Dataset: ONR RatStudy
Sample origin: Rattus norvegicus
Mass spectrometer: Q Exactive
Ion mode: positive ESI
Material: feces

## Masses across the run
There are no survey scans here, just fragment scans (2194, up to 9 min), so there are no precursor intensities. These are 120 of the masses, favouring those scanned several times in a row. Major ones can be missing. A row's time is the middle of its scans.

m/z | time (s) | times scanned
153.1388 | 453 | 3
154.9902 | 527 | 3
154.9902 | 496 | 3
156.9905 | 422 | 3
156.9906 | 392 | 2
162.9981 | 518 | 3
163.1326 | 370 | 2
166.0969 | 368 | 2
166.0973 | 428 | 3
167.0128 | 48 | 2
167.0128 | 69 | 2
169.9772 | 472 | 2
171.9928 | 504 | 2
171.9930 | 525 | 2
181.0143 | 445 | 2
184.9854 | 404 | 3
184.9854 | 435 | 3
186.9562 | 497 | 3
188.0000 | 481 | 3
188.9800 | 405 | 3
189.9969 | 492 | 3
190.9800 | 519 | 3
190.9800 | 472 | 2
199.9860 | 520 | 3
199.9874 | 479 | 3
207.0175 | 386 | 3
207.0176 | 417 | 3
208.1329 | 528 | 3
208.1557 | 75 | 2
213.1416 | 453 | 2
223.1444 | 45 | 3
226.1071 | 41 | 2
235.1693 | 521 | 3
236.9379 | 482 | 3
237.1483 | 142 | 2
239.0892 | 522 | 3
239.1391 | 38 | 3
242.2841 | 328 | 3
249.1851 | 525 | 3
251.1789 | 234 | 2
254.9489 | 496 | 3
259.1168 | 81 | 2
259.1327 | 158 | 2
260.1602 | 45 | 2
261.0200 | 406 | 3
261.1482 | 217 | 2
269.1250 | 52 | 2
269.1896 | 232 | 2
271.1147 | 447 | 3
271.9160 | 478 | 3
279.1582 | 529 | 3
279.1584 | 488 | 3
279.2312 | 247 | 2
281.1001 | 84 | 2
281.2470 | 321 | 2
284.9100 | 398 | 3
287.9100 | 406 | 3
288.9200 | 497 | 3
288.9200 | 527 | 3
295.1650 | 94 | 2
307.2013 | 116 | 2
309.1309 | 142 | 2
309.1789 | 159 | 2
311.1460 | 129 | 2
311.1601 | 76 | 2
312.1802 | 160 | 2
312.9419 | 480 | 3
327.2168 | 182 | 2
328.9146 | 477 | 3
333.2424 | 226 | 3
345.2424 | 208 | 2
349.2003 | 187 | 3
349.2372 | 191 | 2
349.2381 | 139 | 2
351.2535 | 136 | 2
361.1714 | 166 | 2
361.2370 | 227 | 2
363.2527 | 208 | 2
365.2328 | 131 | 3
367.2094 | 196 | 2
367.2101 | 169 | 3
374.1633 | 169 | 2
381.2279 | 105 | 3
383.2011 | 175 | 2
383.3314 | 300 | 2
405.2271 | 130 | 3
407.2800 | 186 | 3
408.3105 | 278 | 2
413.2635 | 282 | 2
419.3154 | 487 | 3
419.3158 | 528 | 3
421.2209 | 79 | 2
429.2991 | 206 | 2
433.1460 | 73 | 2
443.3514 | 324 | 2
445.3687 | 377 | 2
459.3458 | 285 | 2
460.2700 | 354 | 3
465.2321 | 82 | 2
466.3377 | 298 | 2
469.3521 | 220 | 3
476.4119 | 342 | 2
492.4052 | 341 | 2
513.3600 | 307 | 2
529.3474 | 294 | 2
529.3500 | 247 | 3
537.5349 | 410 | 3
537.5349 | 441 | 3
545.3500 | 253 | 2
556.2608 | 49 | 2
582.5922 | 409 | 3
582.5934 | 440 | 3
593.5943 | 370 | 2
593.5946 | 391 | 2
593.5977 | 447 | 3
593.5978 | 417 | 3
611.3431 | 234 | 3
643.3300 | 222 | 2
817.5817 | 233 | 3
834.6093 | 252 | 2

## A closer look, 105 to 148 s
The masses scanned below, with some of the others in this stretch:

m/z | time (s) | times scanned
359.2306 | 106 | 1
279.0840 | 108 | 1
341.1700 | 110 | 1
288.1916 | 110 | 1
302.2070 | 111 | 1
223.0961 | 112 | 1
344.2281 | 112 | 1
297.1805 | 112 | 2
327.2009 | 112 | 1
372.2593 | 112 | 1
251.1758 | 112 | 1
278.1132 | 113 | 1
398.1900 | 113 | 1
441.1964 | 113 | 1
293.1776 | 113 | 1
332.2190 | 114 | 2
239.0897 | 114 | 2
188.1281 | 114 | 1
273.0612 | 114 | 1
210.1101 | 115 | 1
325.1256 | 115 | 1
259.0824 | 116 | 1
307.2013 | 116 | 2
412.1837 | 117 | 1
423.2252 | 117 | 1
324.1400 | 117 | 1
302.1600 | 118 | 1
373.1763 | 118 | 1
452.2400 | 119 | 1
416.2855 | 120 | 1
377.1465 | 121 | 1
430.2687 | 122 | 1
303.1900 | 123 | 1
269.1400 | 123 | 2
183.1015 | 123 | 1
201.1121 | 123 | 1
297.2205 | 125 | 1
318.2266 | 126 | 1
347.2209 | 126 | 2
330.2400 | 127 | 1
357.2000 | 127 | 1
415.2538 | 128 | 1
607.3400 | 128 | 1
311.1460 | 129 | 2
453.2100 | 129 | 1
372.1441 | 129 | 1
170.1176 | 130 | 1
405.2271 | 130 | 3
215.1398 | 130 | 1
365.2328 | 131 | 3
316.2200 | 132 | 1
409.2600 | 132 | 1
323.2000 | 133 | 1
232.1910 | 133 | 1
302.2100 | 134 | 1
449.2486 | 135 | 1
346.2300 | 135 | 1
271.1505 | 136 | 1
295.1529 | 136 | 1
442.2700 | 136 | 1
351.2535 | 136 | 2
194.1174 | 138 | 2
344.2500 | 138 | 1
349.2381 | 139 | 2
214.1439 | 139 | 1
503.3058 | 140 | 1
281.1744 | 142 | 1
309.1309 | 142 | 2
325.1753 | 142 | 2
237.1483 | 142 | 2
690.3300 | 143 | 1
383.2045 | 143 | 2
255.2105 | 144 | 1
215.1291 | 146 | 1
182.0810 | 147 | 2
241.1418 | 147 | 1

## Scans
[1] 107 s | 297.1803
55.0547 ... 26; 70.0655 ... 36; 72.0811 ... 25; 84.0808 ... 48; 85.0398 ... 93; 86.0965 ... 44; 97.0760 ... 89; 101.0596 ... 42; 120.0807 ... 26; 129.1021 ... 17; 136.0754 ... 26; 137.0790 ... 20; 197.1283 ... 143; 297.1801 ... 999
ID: C15H25N2O4+; most likely C15H24N2O4 as [M+H]+. No structure assigned.
Assigned peaks: m/z 55.0547 C4H7+; m/z 70.0655 C4H8N+; m/z 72.0811 C4H10N+; m/z 84.0808 C5H10N+; m/z 85.0398 C3H5N2O+; m/z 86.0965 C5H12N+; m/z 97.0760 C5H9N2+; m/z 101.0596 C5H9O2+ (loss of C10H16N2O2); m/z 120.0807 C8H10N+ (loss of C7H15NO4); m/z 129.1021 C6H13N2O+ (loss of C9H12O3); m/z 136.0754 C8H10NO+ (loss of C7H15NO3); m/z 197.1283 C10H17N2O2+ (loss of C5H8O2); m/z 297.1801 C15H25N2O4+ (precursor)

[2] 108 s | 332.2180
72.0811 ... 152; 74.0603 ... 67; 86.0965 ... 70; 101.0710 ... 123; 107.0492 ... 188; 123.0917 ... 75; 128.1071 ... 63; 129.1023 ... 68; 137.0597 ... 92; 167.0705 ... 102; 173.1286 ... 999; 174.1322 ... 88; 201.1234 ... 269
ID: C15H30N3O5+; most likely C15H29N3O5 as [M+H]+. No structure assigned.
Ranked candidates for C15H29N3O5 [M+H]+: Thr-Val-Leu, CC(C)CC(NC(=O)C(NC(=O)C(N)C(C)O)C(C)C)C(=O)O (20%); Thr-Val-Ile, CCC(C)C(NC(=O)C(NC(=O)C(N)C(C)O)C(C)C)C(=O)O (14%); other (66%)
Assigned peaks: m/z 72.0811 C4H10N+; m/z 74.0603 C3H8NO+; m/z 86.0965 C5H12N+; m/z 101.0710 C4H9N2O+; m/z 107.0492 C7H7O+; m/z 123.0917 C7H11N2+; m/z 128.1071 C7H14NO+; m/z 129.1023 C6H13N2O+; m/z 137.0597 C8H9O2+; m/z 167.0705 C9H11O3+; m/z 173.1286 C8H17N2O2+ (loss of C7H13NO3); m/z 201.1234 C9H17N2O3+ (loss of C6H13NO2)

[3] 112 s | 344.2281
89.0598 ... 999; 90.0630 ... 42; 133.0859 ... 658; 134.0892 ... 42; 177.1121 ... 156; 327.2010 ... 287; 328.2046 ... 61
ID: [M+NH4]+ of C14H30O8; best candidate, uncertain: heptaethylene glycol, OCCOCCOCCOCCOCCOCCOCCO.
Ranked candidates for C14H30O8 [M+NH4]+: heptaethylene glycol, OCCOCCOCCOCCOCCOCCOCCO (70%); other (30%)
Assigned peaks: m/z 89.0598 C4H9O2+; m/z 133.0859 C6H13O3+; m/z 177.1121 C8H17O4+; m/z 327.2010 C14H31O8+ (loss of NH3)

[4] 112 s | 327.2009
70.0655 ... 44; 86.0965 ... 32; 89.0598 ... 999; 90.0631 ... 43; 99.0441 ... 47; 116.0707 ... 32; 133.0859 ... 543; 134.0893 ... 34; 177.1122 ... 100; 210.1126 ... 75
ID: Elutes with scan 3, and the two masses fit one molecule, C14H30O8, as [M+NH4]+ there and [M+H]+ here. Best structure, with high confidence: heptaethylene glycol, OCCOCCOCCOCCOCCOCCOCCO (C14H30O8, [M+H]+).
Ranked candidates for C14H30O8 [M+H]+: heptaethylene glycol, OCCOCCOCCOCCOCCOCCOCCO (93%); other (7%)
Assigned peaks: m/z 89.0598 C4H9O2+; m/z 99.0441 C5H7O2+; m/z 133.0859 C6H13O3+ (loss of C8H18O5); m/z 177.1122 C8H17O4+ (loss of C6H14O4)

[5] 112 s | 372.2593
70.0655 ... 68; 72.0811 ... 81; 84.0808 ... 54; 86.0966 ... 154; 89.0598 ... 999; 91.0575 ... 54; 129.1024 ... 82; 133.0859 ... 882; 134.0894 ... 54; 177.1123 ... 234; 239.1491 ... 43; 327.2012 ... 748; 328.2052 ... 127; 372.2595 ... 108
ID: C16H38NO8+; most likely C16H34O8 as [M+NH4]+. No structure assigned.
Assigned peaks: m/z 89.0598 C4H9O2+; m/z 133.0859 C6H13O3+; m/z 177.1123 C8H17O4+; m/z 239.1491 C10H23O6+ (loss of C6H15NO2); m/z 327.2012 C14H31O8+ (loss of C2H7N); m/z 372.2595 C16H38NO8+ (precursor)

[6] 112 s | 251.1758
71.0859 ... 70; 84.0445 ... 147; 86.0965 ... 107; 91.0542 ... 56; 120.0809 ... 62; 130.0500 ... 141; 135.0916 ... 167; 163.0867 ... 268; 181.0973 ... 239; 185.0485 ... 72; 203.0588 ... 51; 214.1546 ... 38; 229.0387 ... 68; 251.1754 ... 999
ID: C14H23N2O2+; most likely C14H22N2O2 as [M+H]+. No structure assigned.
Assigned peaks: m/z 71.0859 C5H11+ (loss of C9H12N2O2); m/z 84.0445 C4H6NO+ (loss of C10H17NO); m/z 86.0965 C5H12N+ (loss of C9H11NO2); m/z 91.0542 C7H7+ (loss of C7H16N2O2); m/z 120.0809 C8H10N+ (loss of C6H13NO2); m/z 135.0916 C8H11N2+ (loss of C6H12O2); m/z 163.0867 C9H11N2O+ (loss of C5H12O); m/z 181.0973 C9H13N2O2+ (loss of C5H10); m/z 251.1754 C14H23N2O2+ (precursor)

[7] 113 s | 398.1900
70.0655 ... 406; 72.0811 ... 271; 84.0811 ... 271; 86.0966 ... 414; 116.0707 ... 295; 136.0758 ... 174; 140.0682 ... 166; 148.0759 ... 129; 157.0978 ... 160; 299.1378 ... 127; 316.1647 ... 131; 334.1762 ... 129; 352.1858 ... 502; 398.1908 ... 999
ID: Ion formula probably C18H28N3O7+.
Assigned peaks: m/z 70.0655 C4H8N+; m/z 72.0811 C4H10N+; m/z 84.0811 C5H10N+; m/z 86.0966 C5H12N+; m/z 116.0707 C5H10NO2+; m/z 136.0758 C8H10NO+; m/z 148.0759 C9H10NO+; m/z 157.0978 C7H13N2O2+; m/z 299.1378 C17H19N2O3+; m/z 316.1647 C17H22N3O3+; m/z 334.1762 C17H24N3O4+ (loss of CH2O2 + H2O); m/z 352.1858 C17H26N3O5+ (loss of CH2O2); m/z 398.1908 C18H28N3O7+ (precursor)

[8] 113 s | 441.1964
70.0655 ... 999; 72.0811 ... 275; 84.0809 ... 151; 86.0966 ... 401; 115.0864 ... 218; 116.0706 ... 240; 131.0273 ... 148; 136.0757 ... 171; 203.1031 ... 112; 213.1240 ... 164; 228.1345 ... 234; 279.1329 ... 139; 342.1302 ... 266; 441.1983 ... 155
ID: Low-mass fragments fit 116.0706 C5H10NO2+, 115.0864 C5H11N2O+, 86.0966 C5H12N+, 84.0809 C5H10N+, 72.0811 C4H10N+, 70.0655 C4H8N+. Often a marker: 86.0966 (leucine or isoleucine immonium), 84.0809 (lysine or pipecolate immonium), 70.0655 (proline immonium); isomers are possible. No formula scored well. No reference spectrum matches.

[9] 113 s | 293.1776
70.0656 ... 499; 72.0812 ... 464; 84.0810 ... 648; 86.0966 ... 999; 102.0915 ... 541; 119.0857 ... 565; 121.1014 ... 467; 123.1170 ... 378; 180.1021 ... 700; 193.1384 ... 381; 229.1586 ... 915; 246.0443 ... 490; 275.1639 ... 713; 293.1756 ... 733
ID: Low-mass fragments fit 123.1170 C9H15+, 119.0857 C9H11+, 86.0966 C5H12N+, 84.0810 C5H10N+, 72.0812 C4H10N+, 70.0656 C4H8N+. Often a marker: 86.0966 (leucine or isoleucine immonium), 84.0810 (lysine or pipecolate immonium), 70.0656 (proline immonium); isomers are possible. No formula scored well. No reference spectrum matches.

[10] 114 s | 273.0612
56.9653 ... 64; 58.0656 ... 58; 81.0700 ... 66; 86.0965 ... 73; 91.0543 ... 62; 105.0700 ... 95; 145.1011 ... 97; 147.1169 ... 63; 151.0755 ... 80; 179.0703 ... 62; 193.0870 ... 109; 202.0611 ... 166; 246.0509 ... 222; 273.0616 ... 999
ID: Ion formula probably C12H9N4O4+. This scan alone may not settle the call.

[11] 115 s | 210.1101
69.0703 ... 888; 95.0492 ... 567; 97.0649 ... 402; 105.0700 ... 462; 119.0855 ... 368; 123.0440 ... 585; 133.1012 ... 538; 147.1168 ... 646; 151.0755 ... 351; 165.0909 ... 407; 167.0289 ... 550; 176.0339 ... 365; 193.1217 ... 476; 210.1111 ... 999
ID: The ion is C9H17NNaO3+. This ion alone may not settle the call.
Assigned peaks: m/z 69.0703 C5H9+ (loss of C4H8NNaO3); m/z 95.0492 C6H7O+; m/z 97.0649 C6H9O+ (loss of C3H8NNaO2); m/z 105.0700 C8H9+; m/z 119.0855 C9H11+; m/z 123.0440 C7H7O2+; m/z 151.0755 C9H11O2+; m/z 210.1111 C9H17NNaO3+ (precursor)

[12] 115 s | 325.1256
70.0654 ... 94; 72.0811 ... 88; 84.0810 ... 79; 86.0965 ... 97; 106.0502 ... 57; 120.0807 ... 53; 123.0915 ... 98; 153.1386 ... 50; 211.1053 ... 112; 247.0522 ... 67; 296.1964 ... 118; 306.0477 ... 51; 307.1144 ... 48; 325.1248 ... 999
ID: Precursor loses H2O to 307.1144. Low-mass fragments fit 123.0915 C7H11N2+, 120.0807 C8H10N+, 106.0502 C3H8NO3+, 86.0965 C5H12N+, 84.0810 C5H10N+, 72.0811 C4H10N+, 70.0654 C4H8N+. Often a marker: 120.0807 (phenylalanine immonium), 86.0965 (leucine or isoleucine immonium), 84.0810 (lysine or pipecolate immonium); isomers are possible. No formula scored well. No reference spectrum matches.

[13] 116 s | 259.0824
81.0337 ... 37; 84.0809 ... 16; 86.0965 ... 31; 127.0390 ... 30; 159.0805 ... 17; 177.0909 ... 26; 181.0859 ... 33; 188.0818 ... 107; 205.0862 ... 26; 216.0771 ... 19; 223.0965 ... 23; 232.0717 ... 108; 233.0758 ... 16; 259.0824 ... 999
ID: C12H11N4O3+; most likely C12H10N4O3 as [M+H]+. No structure assigned.
Assigned peaks: m/z 81.0337 C5H5O+ (loss of C7H6N4O2); m/z 127.0390 C6H7O3+ (loss of C6H4N4); m/z 177.0909 C9H11N3O+•; m/z 188.0818 C10H10N3O+ (loss of C2HNO2); m/z 216.0771 C11H10N3O2+ (loss of HNCO); m/z 232.0717 C11H10N3O3+ (loss of HCN); m/z 259.0824 C12H11N4O3+ (precursor)

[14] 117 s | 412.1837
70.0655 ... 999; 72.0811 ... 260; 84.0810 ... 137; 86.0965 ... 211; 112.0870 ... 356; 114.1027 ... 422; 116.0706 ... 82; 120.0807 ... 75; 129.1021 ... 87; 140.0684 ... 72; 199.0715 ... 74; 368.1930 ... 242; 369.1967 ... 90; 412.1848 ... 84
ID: Precursor loses CO2 to 368.1930. Low-mass fragments fit 120.0807 C8H10N+, 116.0706 C5H10NO2+, 86.0965 C5H12N+, 84.0810 C5H10N+, 72.0811 C4H10N+, 70.0655 C4H8N+. Often a marker: 86.0965 (leucine or isoleucine immonium), 70.0655 (proline immonium); isomers are possible. No formula scored well. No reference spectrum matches.

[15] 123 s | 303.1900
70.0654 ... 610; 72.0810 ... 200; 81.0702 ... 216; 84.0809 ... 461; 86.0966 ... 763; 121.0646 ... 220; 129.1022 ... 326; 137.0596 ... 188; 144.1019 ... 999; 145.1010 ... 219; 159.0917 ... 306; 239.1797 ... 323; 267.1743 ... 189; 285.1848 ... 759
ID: Low-mass fragments fit 159.0917 C10H11N2+, 145.1010 C11H13+, 86.0966 C5H12N+, 84.0809 C5H10N+, 81.0702 C6H9+, 72.0810 C4H10N+, 70.0654 C4H8N+. Often a marker: 159.0917 (tryptophan immonium), 86.0966 (leucine or isoleucine immonium), 84.0809 (lysine or pipecolate immonium); isomers are possible. No formula scored well. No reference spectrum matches.

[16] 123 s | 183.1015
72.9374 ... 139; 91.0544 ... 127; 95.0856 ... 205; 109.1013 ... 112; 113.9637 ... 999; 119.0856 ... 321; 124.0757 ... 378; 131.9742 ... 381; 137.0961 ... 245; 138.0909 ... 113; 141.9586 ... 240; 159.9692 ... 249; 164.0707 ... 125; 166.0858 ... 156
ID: C10H15O3+; most likely C10H14O3 as [M+H]+. No structure assigned. Much of the strong signal is not assigned to this ion.

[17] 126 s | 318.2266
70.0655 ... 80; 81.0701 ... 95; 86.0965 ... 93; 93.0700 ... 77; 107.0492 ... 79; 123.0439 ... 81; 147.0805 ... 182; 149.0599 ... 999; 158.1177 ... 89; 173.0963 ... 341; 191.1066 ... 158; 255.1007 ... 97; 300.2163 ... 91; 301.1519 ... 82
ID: Ion formula probably C16H32NO5+.
Assigned peaks: m/z 81.0701 C6H9+; m/z 93.0700 C7H9+; m/z 107.0492 C7H7O+; m/z 123.0439 C7H7O2+; m/z 147.0805 C10H11O+; m/z 149.0599 C9H9O2+; m/z 158.1177 C8H16NO2+ (loss of C8H16O3); m/z 173.0963 C12H13O+; m/z 300.2163 C16H30NO4+ (loss of H2O)

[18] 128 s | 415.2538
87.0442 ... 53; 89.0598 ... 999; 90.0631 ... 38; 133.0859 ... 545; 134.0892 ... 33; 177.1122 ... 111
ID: Tentative: Nonaethylene glycol (C18H38O10, [M+H]+), C(CO)OCCOCCOCCOCCOCCOCCOCCOCCO, or a close isomer.
Assigned peaks: m/z 87.0442 C4H7O2+; m/z 89.0598 C4H9O2+; m/z 133.0859 C6H13O3+; m/z 177.1122 C8H17O4+

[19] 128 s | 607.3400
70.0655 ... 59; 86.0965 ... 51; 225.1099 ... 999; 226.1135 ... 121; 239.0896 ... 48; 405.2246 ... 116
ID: Low-mass fragments fit 86.0965 C5H12N+, 70.0655 C4H8N+. No formula scored well. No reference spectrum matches.

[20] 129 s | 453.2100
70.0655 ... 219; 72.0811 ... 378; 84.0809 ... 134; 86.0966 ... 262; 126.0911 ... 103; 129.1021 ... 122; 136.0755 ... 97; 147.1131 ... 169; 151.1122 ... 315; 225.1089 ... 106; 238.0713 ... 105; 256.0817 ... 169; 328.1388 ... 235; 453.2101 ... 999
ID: Elutes with scan 18, and the two masses fit one molecule, C18H38O10, as [M+H]+ there and [M+K]+ here. Without that clue: Low-mass fragments fit 151.1122 C10H15O+, 86.0966 C5H12N+, 84.0809 C5H10N+, 72.0811 C4H10N+, 70.0655 C4H8N+. Often a marker: 86.0966 (leucine or isoleucine immonium), 84.0809 (lysine or pipecolate immonium), 70.0655 (proline immonium); isomers are possible. No formula scored well. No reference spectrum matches.

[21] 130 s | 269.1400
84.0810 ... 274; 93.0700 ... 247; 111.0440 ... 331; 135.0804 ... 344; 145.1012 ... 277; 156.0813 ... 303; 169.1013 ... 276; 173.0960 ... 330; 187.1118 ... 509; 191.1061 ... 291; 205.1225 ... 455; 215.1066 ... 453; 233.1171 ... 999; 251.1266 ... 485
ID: Low-mass fragments fit 156.0813 C11H10N+, 145.1012 C11H13+, 93.0700 C7H9+, 84.0810 C5H10N+. Often a marker: 84.0810 (lysine or pipecolate immonium); isomers are possible. No formula scored well. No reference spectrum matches.

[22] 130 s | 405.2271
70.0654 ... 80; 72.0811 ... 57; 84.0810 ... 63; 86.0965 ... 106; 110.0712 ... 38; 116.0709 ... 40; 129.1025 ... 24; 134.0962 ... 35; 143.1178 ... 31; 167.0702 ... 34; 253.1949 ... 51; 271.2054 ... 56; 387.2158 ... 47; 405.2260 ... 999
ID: Precursor loses H2O to 387.2158. Low-mass fragments fit 134.0962 C9H12N+, 116.0709 C5H10NO2+, 86.0965 C5H12N+, 84.0810 C5H10N+, 72.0811 C4H10N+, 70.0654 C4H8N+. Often a marker: 86.0965 (leucine or isoleucine immonium), 84.0810 (lysine or pipecolate immonium), 70.0654 (proline immonium); isomers are possible. Tentative formulas, best first: C24H29N4O2+, score 0.11. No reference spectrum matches.

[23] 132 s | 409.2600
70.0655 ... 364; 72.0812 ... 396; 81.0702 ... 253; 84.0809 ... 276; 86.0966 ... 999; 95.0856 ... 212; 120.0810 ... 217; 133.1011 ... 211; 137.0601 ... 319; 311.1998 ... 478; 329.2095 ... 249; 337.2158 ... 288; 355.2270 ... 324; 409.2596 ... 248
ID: Precursor loses 3 H2O to 355.2270. Low-mass fragments fit 133.1011 C10H13+, 120.0810 C8H10N+, 95.0856 C7H11+, 86.0966 C5H12N+, 84.0809 C5H10N+, 81.0702 C6H9+, 72.0812 C4H10N+, 70.0655 C4H8N+. Often a marker: 120.0810 (phenylalanine immonium), 86.0966 (leucine or isoleucine immonium), 84.0809 (lysine or pipecolate immonium); isomers are possible. Tentative formulas, best first: C24H33N4O2+, score 0.32. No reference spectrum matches.

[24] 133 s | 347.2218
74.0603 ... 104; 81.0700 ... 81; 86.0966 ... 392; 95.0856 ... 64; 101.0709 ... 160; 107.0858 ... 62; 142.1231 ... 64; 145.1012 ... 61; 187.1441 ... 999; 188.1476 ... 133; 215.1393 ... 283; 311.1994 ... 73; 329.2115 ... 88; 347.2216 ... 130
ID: Low-mass fragments fit 145.1012 C11H13+, 142.1231 C8H16NO+, 107.0858 C8H11+, 101.0709 C4H9N2O+, 95.0856 C7H11+, 86.0966 C5H12N+, 81.0700 C6H9+, 74.0603 C3H8NO+. Often a marker: 86.0966 (leucine or isoleucine immonium); isomers are possible. No formula scored well. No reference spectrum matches.

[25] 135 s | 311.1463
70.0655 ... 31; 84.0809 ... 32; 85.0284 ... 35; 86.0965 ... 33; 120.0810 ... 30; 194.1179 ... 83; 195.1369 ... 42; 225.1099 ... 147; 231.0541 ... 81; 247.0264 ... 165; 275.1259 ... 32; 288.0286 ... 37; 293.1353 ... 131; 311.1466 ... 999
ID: Precursor loses H2O to 293.1353, 2 H2O to 275.1259. Low-mass fragments fit 120.0810 C8H10N+, 86.0965 C5H12N+, 85.0284 C4H5O2+, 84.0809 C5H10N+, 70.0655 C4H8N+. Often a marker: 120.0810 (phenylalanine immonium), 86.0965 (leucine or isoleucine immonium), 84.0809 (lysine or pipecolate immonium); isomers are possible. No formula scored well. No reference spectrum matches.

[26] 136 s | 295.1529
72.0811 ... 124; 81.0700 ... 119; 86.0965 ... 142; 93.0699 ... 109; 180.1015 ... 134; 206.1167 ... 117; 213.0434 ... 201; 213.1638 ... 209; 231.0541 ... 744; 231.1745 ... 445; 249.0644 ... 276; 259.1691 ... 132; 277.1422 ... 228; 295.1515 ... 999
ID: Precursor loses H2O to 277.1422. Low-mass fragments fit 93.0699 C7H9+, 86.0965 C5H12N+, 81.0700 C6H9+, 72.0811 C4H10N+. Often a marker: 86.0965 (leucine or isoleucine immonium); isomers are possible. No formula scored well. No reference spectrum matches.

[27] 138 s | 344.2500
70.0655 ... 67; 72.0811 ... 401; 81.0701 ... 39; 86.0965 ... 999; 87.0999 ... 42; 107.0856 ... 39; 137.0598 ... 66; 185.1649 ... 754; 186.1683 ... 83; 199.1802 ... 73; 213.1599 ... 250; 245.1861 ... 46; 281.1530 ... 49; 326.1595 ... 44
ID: Low-mass fragments fit 86.0965 C5H12N+, 72.0811 C4H10N+, 70.0655 C4H8N+. Often a marker: 86.0965 (leucine or isoleucine immonium); isomers are possible. No formula scored well. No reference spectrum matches.

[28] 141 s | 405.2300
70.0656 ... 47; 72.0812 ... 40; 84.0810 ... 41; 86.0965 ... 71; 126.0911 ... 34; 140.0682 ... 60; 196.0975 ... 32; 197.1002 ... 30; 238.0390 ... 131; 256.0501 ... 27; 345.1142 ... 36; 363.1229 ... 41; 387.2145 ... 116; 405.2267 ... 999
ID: Low-mass fragments fit 86.0965 C5H12N+, 84.0810 C5H10N+, 72.0812 C4H10N+, 70.0656 C4H8N+. Often a marker: 86.0965 (leucine or isoleucine immonium), 84.0810 (lysine or pipecolate immonium), 70.0656 (proline immonium); isomers are possible. No formula scored well. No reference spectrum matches.

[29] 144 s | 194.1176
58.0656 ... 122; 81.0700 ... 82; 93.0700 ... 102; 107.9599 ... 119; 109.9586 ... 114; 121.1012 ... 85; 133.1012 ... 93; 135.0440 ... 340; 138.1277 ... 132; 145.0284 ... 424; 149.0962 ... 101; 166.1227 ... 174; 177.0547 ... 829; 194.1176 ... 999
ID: The ion is C11H16NO2+. This scan alone may not settle the call.

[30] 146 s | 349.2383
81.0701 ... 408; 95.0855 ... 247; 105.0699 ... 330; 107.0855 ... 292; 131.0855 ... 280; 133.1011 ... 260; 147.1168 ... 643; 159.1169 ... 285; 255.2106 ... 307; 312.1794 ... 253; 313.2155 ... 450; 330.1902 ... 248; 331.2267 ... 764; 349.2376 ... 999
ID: Precursor loses H2O to 331.2267. Low-mass fragments fit 159.1169 C12H15+, 147.1168 C11H15+, 133.1011 C10H13+, 131.0855 C10H11+, 107.0855 C8H11+, 105.0699 C8H9+, 95.0855 C7H11+, 81.0701 C6H9+. No formula scored well. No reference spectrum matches.

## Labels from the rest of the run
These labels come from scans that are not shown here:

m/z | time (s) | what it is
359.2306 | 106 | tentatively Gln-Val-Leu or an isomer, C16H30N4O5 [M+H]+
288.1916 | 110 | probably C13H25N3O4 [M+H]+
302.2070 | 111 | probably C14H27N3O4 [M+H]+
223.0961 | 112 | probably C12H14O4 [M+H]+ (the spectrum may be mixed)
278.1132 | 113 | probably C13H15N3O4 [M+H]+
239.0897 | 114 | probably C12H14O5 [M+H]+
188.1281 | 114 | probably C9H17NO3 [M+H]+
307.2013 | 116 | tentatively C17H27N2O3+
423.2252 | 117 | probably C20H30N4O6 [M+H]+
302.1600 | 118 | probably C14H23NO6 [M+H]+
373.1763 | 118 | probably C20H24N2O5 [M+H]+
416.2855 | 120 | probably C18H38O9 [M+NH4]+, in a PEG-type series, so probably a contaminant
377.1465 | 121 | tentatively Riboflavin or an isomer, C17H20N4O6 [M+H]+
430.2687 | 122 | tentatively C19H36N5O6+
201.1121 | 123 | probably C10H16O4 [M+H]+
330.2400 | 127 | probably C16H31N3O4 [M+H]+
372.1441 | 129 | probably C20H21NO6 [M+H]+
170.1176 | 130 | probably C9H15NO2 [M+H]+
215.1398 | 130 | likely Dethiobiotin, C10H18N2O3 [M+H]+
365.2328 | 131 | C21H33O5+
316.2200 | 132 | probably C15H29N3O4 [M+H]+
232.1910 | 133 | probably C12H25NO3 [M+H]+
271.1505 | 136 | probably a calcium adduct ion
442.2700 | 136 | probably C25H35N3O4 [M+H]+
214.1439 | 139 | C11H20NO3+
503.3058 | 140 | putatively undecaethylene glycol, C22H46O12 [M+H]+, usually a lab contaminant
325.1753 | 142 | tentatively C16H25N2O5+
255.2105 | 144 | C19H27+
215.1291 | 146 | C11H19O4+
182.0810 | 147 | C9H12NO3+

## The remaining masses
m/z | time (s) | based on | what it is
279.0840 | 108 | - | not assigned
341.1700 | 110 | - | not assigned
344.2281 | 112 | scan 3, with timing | probably [M+NH4]+ of the molecule that gives 327.2009 (heptaethylene glycol), usually a lab contaminant
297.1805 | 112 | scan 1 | probably C15H24N2O4 [M+H]+
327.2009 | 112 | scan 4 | heptaethylene glycol, C14H30O8 [M+H]+, usually a lab contaminant
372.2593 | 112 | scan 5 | probably C16H34O8 [M+NH4]+, in a PEG-type series, so probably a contaminant
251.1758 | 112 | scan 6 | probably C14H22N2O2 [M+H]+
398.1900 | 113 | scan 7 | tentatively C18H28N3O7+
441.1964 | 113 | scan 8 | not assigned
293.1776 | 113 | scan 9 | not assigned
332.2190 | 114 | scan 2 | probably C15H29N3O5 [M+H]+
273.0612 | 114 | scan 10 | tentatively C12H9N4O4+
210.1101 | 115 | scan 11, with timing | probably [M+Na]+ of the molecule that gives 188.1281 (C9H17NO3)
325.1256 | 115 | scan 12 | not assigned
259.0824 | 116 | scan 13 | probably C12H10N4O3 [M+H]+
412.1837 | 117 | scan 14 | not assigned
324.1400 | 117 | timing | probably [M+Na]+ of the molecule that gives 302.1600 (C14H23NO6)
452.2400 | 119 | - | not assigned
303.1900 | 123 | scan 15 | not assigned
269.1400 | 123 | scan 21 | not assigned
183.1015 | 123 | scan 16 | probably C10H14O3 [M+H]+ (the spectrum may be mixed)
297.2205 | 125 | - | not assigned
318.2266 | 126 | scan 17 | tentatively C16H32NO5+
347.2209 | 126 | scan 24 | not assigned
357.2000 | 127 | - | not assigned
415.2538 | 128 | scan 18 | tentatively Nonaethylene glycol or an isomer, C18H38O10 [M+H]+, usually a lab contaminant
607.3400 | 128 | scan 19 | not assigned
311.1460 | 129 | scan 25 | not assigned
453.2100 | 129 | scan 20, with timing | probably [M+K]+ of the molecule that gives 415.2538 (tentatively Nonaethylene glycol or an isomer), usually a lab contaminant
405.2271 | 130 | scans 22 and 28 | not assigned
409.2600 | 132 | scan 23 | not assigned
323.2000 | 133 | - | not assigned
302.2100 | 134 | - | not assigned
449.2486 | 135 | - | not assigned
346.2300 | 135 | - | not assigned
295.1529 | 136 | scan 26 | not assigned
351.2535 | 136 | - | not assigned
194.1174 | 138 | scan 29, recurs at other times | probably C11H16NO2+ (perhaps background, or a peak's tail)
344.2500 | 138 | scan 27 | not assigned
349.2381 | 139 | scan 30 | not assigned
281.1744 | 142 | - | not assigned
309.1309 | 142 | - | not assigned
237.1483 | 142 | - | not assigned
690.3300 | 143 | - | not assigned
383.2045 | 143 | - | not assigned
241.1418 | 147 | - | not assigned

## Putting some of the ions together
- At 112 s, 2 masses probably come from one molecule, heptaethylene glycol (C14H30O8), usually a lab contaminant: 327.2009 [M+H]+ and 344.2281 [M+NH4]+.
- At 114 s, 2 masses probably come from one molecule, C9H17NO3: 188.1281 [M+H]+ and 210.1101 [M+Na]+.
- At 118 s, 2 masses probably come from one molecule, C14H23NO6: 302.1600 [M+H]+ and 324.1400 [M+Na]+.
- At 128 s, 2 masses probably come from one molecule, tentatively Nonaethylene glycol or an isomer (C18H38O10), usually a lab contaminant: 415.2538 [M+H]+ and 453.2100 [M+K]+.